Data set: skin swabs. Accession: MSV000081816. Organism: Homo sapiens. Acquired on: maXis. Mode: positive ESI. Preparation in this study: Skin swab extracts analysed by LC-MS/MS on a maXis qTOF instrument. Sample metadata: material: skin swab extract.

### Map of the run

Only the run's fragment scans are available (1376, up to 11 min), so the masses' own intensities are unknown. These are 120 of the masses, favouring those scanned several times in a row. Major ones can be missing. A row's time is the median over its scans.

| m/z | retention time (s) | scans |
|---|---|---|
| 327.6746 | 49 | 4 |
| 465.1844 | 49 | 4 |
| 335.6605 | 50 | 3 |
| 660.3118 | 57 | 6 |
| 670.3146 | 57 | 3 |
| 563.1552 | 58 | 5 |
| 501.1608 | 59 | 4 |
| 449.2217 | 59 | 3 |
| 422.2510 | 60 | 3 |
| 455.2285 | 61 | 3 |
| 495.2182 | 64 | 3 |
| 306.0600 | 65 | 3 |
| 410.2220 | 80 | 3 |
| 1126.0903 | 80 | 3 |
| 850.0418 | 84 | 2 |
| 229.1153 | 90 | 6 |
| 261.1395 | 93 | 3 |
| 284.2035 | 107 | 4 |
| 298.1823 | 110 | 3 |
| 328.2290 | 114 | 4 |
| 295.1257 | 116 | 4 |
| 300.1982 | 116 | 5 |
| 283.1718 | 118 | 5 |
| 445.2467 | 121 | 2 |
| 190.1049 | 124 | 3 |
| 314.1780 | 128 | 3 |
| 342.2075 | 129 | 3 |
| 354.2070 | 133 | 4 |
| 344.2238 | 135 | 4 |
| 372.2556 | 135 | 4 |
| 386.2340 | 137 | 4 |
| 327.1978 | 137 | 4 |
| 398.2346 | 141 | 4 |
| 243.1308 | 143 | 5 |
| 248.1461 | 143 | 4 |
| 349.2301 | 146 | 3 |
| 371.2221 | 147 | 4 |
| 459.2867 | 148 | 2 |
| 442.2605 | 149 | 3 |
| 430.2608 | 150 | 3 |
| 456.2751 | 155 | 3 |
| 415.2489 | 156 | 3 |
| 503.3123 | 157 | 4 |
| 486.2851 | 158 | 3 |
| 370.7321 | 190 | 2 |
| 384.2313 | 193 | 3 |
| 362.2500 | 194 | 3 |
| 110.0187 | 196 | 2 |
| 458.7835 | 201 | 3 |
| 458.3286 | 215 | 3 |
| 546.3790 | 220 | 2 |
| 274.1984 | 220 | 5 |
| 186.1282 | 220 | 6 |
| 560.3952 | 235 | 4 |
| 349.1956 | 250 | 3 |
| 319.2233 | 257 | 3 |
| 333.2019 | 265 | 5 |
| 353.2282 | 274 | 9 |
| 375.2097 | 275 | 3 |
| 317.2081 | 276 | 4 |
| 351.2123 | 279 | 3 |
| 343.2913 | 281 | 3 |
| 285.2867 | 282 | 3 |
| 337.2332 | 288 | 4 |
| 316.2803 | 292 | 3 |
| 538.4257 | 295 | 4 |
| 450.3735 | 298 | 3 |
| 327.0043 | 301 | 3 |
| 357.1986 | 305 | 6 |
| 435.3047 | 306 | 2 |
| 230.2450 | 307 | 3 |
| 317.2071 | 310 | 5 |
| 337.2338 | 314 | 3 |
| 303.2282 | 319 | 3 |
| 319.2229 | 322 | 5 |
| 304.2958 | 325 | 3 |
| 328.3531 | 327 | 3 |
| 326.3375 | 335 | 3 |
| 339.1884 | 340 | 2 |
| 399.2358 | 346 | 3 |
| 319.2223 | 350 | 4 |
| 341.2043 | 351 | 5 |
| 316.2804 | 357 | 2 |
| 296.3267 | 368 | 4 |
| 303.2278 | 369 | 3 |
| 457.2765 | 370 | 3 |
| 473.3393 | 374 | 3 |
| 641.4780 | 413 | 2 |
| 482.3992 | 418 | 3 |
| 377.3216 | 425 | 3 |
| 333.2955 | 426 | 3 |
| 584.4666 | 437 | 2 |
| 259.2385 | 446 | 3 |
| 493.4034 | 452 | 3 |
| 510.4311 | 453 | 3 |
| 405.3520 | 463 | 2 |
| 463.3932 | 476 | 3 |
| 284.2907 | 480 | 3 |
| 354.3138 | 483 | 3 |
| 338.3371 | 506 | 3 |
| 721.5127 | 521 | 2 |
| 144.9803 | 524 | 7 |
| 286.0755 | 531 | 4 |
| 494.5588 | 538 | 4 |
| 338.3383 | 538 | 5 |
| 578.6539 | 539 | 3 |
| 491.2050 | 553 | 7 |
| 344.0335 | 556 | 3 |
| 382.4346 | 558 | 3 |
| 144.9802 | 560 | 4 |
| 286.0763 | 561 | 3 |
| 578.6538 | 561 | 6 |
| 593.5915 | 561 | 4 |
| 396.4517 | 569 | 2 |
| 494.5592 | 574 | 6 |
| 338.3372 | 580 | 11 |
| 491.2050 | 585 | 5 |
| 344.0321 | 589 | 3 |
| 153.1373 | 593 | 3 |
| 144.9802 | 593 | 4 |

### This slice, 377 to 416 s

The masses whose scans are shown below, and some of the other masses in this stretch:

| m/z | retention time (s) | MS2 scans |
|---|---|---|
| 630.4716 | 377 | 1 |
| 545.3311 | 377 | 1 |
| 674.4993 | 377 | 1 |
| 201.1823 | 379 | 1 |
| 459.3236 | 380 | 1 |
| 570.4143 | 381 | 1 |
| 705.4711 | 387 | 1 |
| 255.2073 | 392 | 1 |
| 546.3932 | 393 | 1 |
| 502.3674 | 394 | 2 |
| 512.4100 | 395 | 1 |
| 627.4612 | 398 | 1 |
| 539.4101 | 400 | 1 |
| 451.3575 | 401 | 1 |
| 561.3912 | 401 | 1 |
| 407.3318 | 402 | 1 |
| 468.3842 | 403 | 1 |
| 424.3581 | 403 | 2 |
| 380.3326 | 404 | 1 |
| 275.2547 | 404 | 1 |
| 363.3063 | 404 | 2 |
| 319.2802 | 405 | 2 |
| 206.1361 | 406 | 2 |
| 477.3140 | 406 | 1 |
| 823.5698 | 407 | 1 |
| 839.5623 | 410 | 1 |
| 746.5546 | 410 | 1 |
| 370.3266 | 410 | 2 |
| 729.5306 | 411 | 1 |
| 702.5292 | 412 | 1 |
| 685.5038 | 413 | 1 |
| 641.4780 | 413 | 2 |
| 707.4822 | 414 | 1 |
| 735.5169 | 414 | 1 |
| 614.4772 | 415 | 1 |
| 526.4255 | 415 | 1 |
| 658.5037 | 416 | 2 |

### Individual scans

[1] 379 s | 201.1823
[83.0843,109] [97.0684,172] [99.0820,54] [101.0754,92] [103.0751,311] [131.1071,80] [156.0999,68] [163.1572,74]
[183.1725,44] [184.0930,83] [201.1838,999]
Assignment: Best ion formula, uncertain: C12H25O2+. Class: Fatty Acyls. This scan alone may not settle the call.
Peaks:
  83.0843 C6H11+ (C6H14O2 lost)
  99.0820 C6H11O+ (C6H14O lost)
  103.0751 C5H11O2+ (C7H14 lost)
  131.1071 C7H15O2+ (C5H10 lost)
  183.1725 C12H23O+ (H2O lost)
  201.1838 precursor

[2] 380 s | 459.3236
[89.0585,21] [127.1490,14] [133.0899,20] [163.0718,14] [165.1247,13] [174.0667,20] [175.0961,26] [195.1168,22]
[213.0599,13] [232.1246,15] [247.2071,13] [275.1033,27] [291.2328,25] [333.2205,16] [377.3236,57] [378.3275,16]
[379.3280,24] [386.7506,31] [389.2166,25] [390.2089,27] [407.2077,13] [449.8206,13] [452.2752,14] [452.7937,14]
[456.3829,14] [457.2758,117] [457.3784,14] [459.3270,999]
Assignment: Low-mass fragments fit 127.1490 C9H19+, 89.0585 C4H9O2+. Possible markers: 89.0585 (polyethylene glycol unit).

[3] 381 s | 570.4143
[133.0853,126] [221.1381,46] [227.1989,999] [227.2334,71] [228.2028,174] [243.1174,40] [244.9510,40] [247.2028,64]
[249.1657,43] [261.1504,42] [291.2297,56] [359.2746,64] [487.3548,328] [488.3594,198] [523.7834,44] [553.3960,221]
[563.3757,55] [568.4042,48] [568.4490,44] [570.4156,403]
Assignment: Best ion formula, uncertain: C28H60NO10+. This scan alone may not settle the call.
Peaks:
  133.0853 C6H13O3+
  221.1381 C10H21O5+
  227.1989 C14H27O2+
  247.2028 C17H27O+
  249.1657 C19H21+
  291.2297 C19H31O2+
  488.3594 C26H50NO7+
  553.3960 C28H57O10+ (NH3 lost)
  570.4156 precursor

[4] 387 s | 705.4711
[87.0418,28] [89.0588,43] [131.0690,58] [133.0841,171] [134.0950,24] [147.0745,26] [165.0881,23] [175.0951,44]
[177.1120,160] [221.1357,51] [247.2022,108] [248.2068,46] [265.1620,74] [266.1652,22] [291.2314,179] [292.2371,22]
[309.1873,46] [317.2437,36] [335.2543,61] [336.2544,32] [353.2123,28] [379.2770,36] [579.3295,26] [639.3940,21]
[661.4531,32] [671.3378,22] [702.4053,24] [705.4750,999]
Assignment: Best ion formula, uncertain: C37H69O12+. This ion alone may not settle the call.
Peaks:
  89.0588 C4H9O2+
  131.0690 C6H11O3+
  133.0841 C6H13O3+
  175.0951 C8H15O4+
  177.1120 C8H17O4+
  221.1357 C10H21O5+
  265.1620 C12H25O6+
  291.2314 C19H31O2+
  317.2437 C21H33O2+
  335.2543 C21H35O3+
  353.2123 C23H29O3+
  661.4531 C35H65O11+ (C2H4O lost)
  705.4750 precursor

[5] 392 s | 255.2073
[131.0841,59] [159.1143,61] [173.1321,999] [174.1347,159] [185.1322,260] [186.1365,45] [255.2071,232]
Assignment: Best ion formula, uncertain: C19H27+.
Peaks:
  131.0841 C10H11+ (C9H16 lost)
  173.1321 C13H17+ (C6H10 lost)
  185.1322 C14H17+ (C5H10 lost)

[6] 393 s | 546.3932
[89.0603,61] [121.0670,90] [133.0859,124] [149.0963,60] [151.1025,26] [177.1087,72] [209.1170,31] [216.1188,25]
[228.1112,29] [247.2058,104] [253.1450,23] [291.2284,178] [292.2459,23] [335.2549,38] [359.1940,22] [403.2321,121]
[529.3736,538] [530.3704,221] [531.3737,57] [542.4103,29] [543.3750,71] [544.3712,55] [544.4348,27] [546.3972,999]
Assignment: The ion is C29H56NO8+. Class: Benzene and substituted derivatives. This scan alone may not settle the call.
Peaks:
  149.0963 C10H13O+
  209.1170 C12H17O3+
  247.2058 C17H27O+
  253.1450 C14H21O4+
  291.2284 C19H31O2+
  292.2459 C15H34NO4+
  403.2321 C20H35O8+ (C9H21N lost)
  529.3736 C29H53O8+ (NH3 lost)
  530.3704 C28H52NO8+ (CH4 lost)
  546.3972 precursor

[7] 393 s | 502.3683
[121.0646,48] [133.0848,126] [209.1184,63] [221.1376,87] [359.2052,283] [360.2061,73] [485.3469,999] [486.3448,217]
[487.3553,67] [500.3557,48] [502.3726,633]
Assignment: Best ion formula, uncertain: C27H52NO7+. This scan alone may not settle the call.
Peaks:
  121.0646 C8H9O+
  209.1184 C12H17O3+
  359.2052 C18H31O7+ (C9H21N lost)
  485.3469 C27H49O7+ (NH3 lost)
  486.3448 C26H48NO7+ (CH4 lost)
  502.3726 precursor

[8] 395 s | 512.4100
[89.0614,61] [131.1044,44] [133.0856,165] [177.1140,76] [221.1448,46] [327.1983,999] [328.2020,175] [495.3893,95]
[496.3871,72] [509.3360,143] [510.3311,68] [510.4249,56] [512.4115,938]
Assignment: Best ion formula, uncertain: C33H54NO3+. This scan alone may not settle the call.
Peaks:
  327.1983 C21H27O3+ (C12H27N lost)
  512.4115 precursor

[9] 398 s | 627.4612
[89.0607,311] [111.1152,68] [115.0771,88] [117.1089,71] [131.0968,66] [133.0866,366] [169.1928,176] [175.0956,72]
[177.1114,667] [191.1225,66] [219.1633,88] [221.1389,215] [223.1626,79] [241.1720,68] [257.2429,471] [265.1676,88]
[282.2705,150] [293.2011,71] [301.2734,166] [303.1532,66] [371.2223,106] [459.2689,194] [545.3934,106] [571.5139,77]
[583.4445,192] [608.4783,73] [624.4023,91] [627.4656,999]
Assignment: Ion C32H67O11+, likely [M+H]+ of C32H66O11; structure open. Class: Organooxygen compounds. This scan alone may not settle the call.
Peaks:
  89.0607 C4H9O2+
  111.1152 C8H15+
  115.0771 C6H11O2+
  133.0866 C6H13O3+
  169.1928 C12H25+
  175.0956 C8H15O4+
  177.1114 C8H17O4+
  221.1389 C10H21O5+
  301.2734 C18H37O3+
  583.4445 C30H63O10+ (C2H4O lost)
  627.4656 precursor
Structure candidates for C32H66O11 [M+H]+, most likely first:
  0.38 CCCCCCCCCCCCOCCOCCOCCOCCOCCOCCOCCOCCOCCOCCO
  0.62 not listed

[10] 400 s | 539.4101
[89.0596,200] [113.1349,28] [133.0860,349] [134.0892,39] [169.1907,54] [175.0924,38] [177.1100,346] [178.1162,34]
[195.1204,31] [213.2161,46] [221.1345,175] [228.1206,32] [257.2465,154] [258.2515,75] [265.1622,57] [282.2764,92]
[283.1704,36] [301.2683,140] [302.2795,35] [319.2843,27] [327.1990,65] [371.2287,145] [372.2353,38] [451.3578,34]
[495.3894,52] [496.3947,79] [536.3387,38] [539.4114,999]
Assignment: Ion C28H59O9+, likely [M+H]+ of C28H58O9; structure open. Class: Organooxygen compounds.
Peaks:
  89.0596 C4H9O2+
  133.0860 C6H13O3+
  177.1100 C8H17O4+
  195.1204 C8H19O5+
  221.1345 C17H17+
  257.2465 C16H33O2+
  265.1622 C12H25O6+
  319.2843 C18H39O4+
  327.1990 C14H31O8+
  371.2287 C16H35O9+ (C12H24 lost)
  451.3578 C24H51O7+ (C4H8O2 lost)
  495.3894 C26H55O8+ (C2H4O lost)
  539.4114 precursor
Structure candidates for C28H58O9 [M+H]+, most likely first:
  0.50 Octaethylene glycol monododecyl ether, CCCCCCCCCCCCOCCOCCOCCOCCOCCOCCOCCOCCO
  0.50 not listed

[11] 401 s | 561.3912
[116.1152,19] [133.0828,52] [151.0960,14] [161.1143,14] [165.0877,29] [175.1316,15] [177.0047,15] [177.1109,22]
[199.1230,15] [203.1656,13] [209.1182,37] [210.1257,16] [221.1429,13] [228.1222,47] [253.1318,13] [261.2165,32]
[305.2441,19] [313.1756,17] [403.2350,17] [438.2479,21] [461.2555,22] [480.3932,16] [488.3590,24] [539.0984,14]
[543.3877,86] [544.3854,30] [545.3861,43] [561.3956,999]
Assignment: Comes out with scan 10, and together they fit one molecule, C28H58O9, as [M+H]+ there and [M+Na]+ here. So this ion is probably C28H58NaO9+.

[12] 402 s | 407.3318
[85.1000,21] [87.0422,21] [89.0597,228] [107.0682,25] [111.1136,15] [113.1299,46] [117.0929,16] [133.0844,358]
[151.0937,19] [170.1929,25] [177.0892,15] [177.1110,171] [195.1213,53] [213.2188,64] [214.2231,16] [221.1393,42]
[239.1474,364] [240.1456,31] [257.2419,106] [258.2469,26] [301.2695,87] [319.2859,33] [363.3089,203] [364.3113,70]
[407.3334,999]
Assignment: [M+H]+ of C22H46O6; a weak lead is Laureth-5, CCCCCCCCCCCCOCCOCCOCCOCCOCCO or something close to it. Class: Organooxygen compounds.
Peaks:
  85.1000 C6H13+
  87.0422 C4H7O2+
  107.0682 C4H11O3+
  195.1213 C8H19O5+
  213.2188 C14H29O+ (C8H18O5 lost)
  239.1474 C10H23O6+ (C12H24 lost)
  319.2859 C18H39O4+ (C4H8O2 lost)
  363.3089 C20H43O5+ (C2H4O lost)
  407.3334 precursor
Structure candidates for C22H46O6 [M+H]+, most likely first:
  0.39 Laureth-5, CCCCCCCCCCCCOCCOCCOCCOCCOCCO
  0.03 CCCCCCCCC(C)CCOCCOCCOCCOCCOCCO
  0.58 not listed

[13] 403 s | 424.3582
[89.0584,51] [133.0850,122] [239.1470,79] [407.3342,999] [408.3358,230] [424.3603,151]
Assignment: Elutes with scan 12, and the two masses fit one molecule, C22H46O6, as [M+H]+ there and [M+NH4]+ here. Likely Laureth-5, CCCCCCCCCCCCOCCOCCOCCOCCOCCO or a close isomer (C22H46O6, [M+NH4]+).
Peaks:
  239.1470 C10H23O6+ (C12H27N lost)
  407.3342 C22H47O6+ (NH3 lost)
  424.3603 precursor

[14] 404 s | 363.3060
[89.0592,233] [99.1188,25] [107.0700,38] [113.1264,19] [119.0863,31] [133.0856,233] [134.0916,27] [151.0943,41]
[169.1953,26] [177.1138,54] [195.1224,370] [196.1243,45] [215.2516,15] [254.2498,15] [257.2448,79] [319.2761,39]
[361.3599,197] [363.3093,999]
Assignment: The ion is C20H43O5+. Class: Organooxygen compounds. May be an in-source fragment.
Peaks:
  107.0700 C4H11O3+
  119.0863 C9H11+
  169.1953 C12H25+ (C8H18O5 lost)
  195.1224 C8H19O5+ (C12H24 lost)
  257.2448 C16H33O2+ (C4H10O3 lost)
  363.3093 precursor

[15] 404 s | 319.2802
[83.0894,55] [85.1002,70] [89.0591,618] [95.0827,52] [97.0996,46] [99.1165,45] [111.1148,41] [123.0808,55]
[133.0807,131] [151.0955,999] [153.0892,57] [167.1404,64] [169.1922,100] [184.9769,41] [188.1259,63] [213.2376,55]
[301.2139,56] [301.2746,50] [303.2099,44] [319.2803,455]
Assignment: [M+H]+ of C18H38O4; a weak lead is Triethylene Glycol Monododecyl Ether, CCCCCCCCCCCCOCCOCCOCCO or something close to it. Class: Organooxygen compounds.
Peaks:
  85.1002 C6H13+
  97.0996 C7H13+
  99.1165 C7H15+
  111.1148 C8H15+
  123.0808 C8H11O+
  151.0955 C6H15O4+ (C12H24 lost)
  301.2746 C18H37O3+ (H2O lost)
  319.2803 precursor

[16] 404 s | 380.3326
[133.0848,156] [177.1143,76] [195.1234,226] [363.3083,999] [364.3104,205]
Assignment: Likely 3,6,9,12-Tetraoxatetracosan-1-ol, CCCCCCCCCCCCOCCOCCOCCOCCO or a close isomer (C20H42O5, [M+NH4]+).
Peaks:
  195.1234 C8H19O5+ (C12H27N lost)
  363.3083 C20H43O5+ (NH3 lost)

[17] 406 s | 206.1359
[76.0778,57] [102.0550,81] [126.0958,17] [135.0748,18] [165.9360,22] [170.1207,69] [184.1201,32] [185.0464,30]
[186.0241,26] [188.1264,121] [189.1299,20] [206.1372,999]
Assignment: The ion is C9H20NO4+. This scan alone may not settle the call.

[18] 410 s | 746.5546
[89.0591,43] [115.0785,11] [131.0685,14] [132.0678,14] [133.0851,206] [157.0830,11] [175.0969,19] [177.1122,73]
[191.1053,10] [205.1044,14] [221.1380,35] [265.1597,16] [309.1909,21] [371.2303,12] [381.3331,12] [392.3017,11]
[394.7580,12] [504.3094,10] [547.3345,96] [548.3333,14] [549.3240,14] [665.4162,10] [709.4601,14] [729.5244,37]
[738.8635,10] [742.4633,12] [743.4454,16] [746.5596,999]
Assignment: Ion C37H80NO13+, likely [M+NH4]+ of C37H76O13; structure open. Class: Organooxygen compounds.
Peaks:
  89.0591 C4H9O2+
  131.0685 C6H11O3+
  133.0851 C6H13O3+
  175.0969 C8H15O4+
  177.1122 C8H17O4+
  191.1053 C12H15O2+
  205.1044 C9H17O5+
  221.1380 C10H21O5+
  265.1597 C19H21O+
  309.1909 C14H29O7+
  381.3331 C24H45O3+
  392.3017 C20H42NO6+
  547.3345 C24H51O13+ (C13H29N lost)
  548.3333 C23H50NO13+ (C14H30 lost)
  746.5596 precursor
Structure candidates for C37H76O13 [M+NH4]+, most likely first:
  0.09 CCCCCCCCCCCCCOCCOCCOCCOCCOCCOCCOCCOCCOCCOCCOCCOCCO
  0.06 CCCCCCCCCCCC(C)OCCOCCOCCOCCOCCOCCOCCOCCOCCOCCOCCOCCO (in silico)
  0.85 not listed

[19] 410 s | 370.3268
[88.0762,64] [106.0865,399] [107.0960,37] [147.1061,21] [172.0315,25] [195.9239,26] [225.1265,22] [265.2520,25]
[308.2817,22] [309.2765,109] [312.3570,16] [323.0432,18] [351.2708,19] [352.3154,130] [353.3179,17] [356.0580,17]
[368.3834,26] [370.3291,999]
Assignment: Likely the lipid FA 18:1 amide of diethanolamine (C22H43NO3, [M+H]+). This scan alone may not settle the call.
Peaks:
  88.0762 C4H10NO+
  106.0865 C4H12NO2+
  265.2520 C18H33O+ (C4H11NO2 lost)
  309.2765 C20H37O2+ (C2H7NO lost)
  370.3291 precursor

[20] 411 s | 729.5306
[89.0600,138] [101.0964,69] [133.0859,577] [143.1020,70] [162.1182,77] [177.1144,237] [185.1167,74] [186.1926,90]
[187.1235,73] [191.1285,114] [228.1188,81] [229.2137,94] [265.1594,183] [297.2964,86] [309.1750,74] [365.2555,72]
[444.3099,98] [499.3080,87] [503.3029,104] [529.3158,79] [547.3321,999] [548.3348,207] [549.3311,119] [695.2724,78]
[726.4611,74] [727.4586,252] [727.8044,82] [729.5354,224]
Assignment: Elutes with scan 18, and together they fit one molecule, C37H76O13, as [M+NH4]+ there and [M+H]+ here. So this ion is probably C37H77O13+.
Peaks:
  89.0600 C4H9O2+
  101.0964 C6H13O+
  133.0859 C6H13O3+
  185.1167 C10H17O3+
  191.1285 C9H19O4+
  229.2137 C14H29O2+
  265.1594 C19H21O+
  365.2555 C18H37O7+
  499.3080 C23H47O11+
  503.3029 C22H47O12+
  529.3158 C24H49O12+
  547.3321 C24H51O13+ (C13H26 lost)
  729.5354 precursor
Structure candidates for C37H76O13 [M+H]+, most likely first:
  0.09 CCCCCCCCCCCC(C)OCCOCCOCCOCCOCCOCCOCCOCCOCCOCCOCCOCCO (in silico)
  0.06 CCCCCCCCCCCCCOCCOCCOCCOCCOCCOCCOCCOCCOCCOCCOCCOCCO
  0.03 CCCCCCCC(CCCCC)OCCOCCOCCOCCOCCOCCOCCOCCOCCOCCOCCOCCO
  0.82 not listed

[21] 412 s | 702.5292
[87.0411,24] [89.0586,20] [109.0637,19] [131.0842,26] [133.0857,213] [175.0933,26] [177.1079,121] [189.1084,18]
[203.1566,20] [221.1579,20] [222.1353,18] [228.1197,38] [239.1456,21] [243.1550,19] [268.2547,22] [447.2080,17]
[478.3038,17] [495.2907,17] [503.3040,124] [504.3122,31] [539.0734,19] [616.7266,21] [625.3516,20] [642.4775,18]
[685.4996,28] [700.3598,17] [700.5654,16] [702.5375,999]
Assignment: Ion C35H76NO12+, likely [M+NH4]+ of C35H72O12; structure open. This scan alone may not settle the call.
Peaks:
  89.0586 C4H9O2+
  109.0637 C7H9O+
  131.0842 C10H11+
  133.0857 C6H13O3+
  222.1353 C9H20NO5+
  503.3040 C22H47O12+ (C13H29N lost)
  642.4775 C32H68NO11+ (C3H8O lost)
  702.5375 precursor

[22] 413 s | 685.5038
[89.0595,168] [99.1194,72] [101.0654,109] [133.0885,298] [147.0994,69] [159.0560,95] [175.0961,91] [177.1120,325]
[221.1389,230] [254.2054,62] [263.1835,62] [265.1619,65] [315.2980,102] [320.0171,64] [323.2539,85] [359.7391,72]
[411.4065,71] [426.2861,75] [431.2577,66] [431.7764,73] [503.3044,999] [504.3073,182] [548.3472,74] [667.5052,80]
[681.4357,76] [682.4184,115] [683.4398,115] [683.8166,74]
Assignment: Appears at about the same time as scan 21, and together they fit one molecule, C35H72O12, as [M+NH4]+ there and [M+H]+ here. That would make the ion C35H73O12+.
Peaks:
  89.0595 C4H9O2+
  175.0961 C8H15O4+
  177.1120 C8H17O4+
  221.1389 C10H21O5+
  263.1835 C13H27O5+
  265.1619 C12H25O6+
  323.2539 C20H35O3+
  503.3044 C22H47O12+ (C13H26 lost)
  667.5052 C35H71O11+ (H2O lost)

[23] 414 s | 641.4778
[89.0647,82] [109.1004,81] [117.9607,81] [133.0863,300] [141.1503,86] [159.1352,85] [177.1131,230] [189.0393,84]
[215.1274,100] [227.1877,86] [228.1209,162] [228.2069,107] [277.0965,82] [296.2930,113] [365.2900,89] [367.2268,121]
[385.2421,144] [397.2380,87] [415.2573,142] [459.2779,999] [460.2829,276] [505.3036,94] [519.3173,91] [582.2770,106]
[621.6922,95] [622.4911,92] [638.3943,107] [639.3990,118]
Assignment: Ion C33H69O11+, likely [M+H]+ of C33H68O11; structure open. Class: Organooxygen compounds. This scan alone may not settle the call.
Peaks:
  109.1004 C8H13+
  133.0863 C6H13O3+
  177.1131 C8H17O4+
  189.0393 C7H9O6+
  215.1274 C11H19O4+
  365.2900 C19H41O6+
  385.2421 C17H37O9+
  397.2380 C18H37O9+
  415.2573 C18H39O10+
  459.2779 C20H43O11+ (C13H26 lost)
Structure candidates for C33H68O11 [M+H]+, most likely first:
  0.19 CCCCCCCCCCCC(C)OCCOCCOCCOCCOCCOCCOCCOCCOCCOCCO
  0.04 C13-Alcohol-10-ethoxylate, CCCCCCCCCCCCCOCCOCCOCCOCCOCCOCCOCCOCCOCCOCCO
  0.77 not listed

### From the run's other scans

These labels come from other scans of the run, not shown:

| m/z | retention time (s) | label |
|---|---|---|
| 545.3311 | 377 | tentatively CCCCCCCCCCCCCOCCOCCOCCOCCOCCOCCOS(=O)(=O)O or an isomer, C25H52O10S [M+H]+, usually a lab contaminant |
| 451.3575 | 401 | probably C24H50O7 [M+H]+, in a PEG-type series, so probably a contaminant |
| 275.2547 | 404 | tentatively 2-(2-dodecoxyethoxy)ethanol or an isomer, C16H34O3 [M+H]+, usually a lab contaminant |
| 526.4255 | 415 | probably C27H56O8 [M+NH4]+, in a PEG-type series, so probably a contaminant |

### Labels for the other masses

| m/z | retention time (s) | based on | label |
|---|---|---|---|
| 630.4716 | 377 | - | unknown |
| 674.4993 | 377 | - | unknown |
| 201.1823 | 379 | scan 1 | tentatively C12H25O2+ |
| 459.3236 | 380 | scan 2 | unknown |
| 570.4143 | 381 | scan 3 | tentatively C28H60NO10+ |
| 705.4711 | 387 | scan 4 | tentatively C37H69O12+ |
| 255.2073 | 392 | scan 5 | tentatively C19H27+ |
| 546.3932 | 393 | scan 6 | probably C29H56NO8+ |
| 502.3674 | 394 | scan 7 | tentatively C27H52NO7+ |
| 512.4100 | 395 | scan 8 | tentatively C33H54NO3+ |
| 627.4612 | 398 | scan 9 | probably C32H66O11 [M+H]+ |
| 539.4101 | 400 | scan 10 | probably C28H58O9 [M+H]+ |
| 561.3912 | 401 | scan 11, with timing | probably [M+Na]+ of the molecule that gives 539.4101 (C28H58O9) |
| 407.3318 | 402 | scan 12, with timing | probably [M+H]+ of the molecule that gives 424.3581 (likely Laureth-5 or an isomer), usually a lab contaminant |
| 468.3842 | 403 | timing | probably [M+NH4]+ of the molecule that gives 451.3575 (C24H50O7), in a PEG-type series, so probably a contaminant |
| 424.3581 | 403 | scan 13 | likely Laureth-5 or an isomer, C22H46O6 [M+NH4]+, usually a lab contaminant |
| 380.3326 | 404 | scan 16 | likely 3,6,9,12-Tetraoxatetracosan-1-ol or an isomer, C20H42O5 [M+NH4]+, usually a lab contaminant |
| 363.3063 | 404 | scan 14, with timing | probably [M+H]+ of the molecule that gives 380.3326 (likely 3,6,9,12-Tetraoxatetracosan-1-ol or an isomer), usually a lab contaminant |
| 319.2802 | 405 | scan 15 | tentatively Triethylene Glycol Monododecyl Ether or an isomer, C18H38O4 [M+H]+, usually a lab contaminant |
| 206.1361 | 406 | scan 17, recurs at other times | probably C9H20NO4+ (perhaps background, or a peak's tail) |
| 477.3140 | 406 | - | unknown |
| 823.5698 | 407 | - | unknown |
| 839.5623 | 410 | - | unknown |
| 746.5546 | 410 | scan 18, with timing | probably [M+NH4]+ of the molecule that gives 729.5306 (C37H76O13) |
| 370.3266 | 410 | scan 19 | likely FA 18:1 amide of diethanolamine, C22H43NO3 [M+H]+, usually a lab contaminant |
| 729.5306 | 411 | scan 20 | probably C37H76O13 [M+H]+ |
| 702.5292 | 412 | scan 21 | probably C35H72O12 [M+NH4]+, in a PEG-type series, so probably a contaminant |
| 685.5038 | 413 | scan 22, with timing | probably [M+H]+ of the molecule that gives 702.5292 (C35H72O12), in a PEG-type series, so probably a contaminant |
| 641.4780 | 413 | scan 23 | probably C33H68O11 [M+H]+ |
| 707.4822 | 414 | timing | probably [M+Na]+ of the molecule that gives 702.5292 (C35H72O12), in a PEG-type series, so probably a contaminant |
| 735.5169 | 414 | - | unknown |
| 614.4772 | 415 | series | likely an ethoxylated polymer, one of a series with steps of C2H4O |
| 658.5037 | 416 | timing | probably [M+NH4]+ of the molecule that gives 641.4780 (C33H68O11) |

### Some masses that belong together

- At 400 s, 2 masses probably come from one molecule, C28H58O9: 539.4101 [M+H]+ and 561.3912 [M+Na]+.
- At 401 s, 2 masses probably come from one molecule, C24H50O7, in a PEG-type series, so probably a contaminant: 451.3575 [M+H]+ and 468.3842 [M+NH4]+.
- At 403 s, 2 masses probably come from one molecule, likely Laureth-5 or an isomer (C22H46O6), usually a lab contaminant: 424.3581 [M+NH4]+ and 407.3318 [M+H]+.
- At 404 s, 2 masses probably come from one molecule, likely 3,6,9,12-Tetraoxatetracosan-1-ol or an isomer (C20H42O5), usually a lab contaminant: 380.3326 [M+NH4]+ and 363.3063 [M+H]+.
- At 411 s, 2 masses probably come from one molecule, C37H76O13: 729.5306 [M+H]+ and 746.5546 [M+NH4]+.
- At 412 s, 3 masses probably come from one molecule, C35H72O12, in a PEG-type series, so probably a contaminant: 702.5292 [M+NH4]+, 685.5038 [M+H]+ and 707.4822 [M+Na]+.
- At 413 s, 2 masses probably come from one molecule, C33H68O11: 641.4780 [M+H]+ and 658.5037 [M+NH4]+.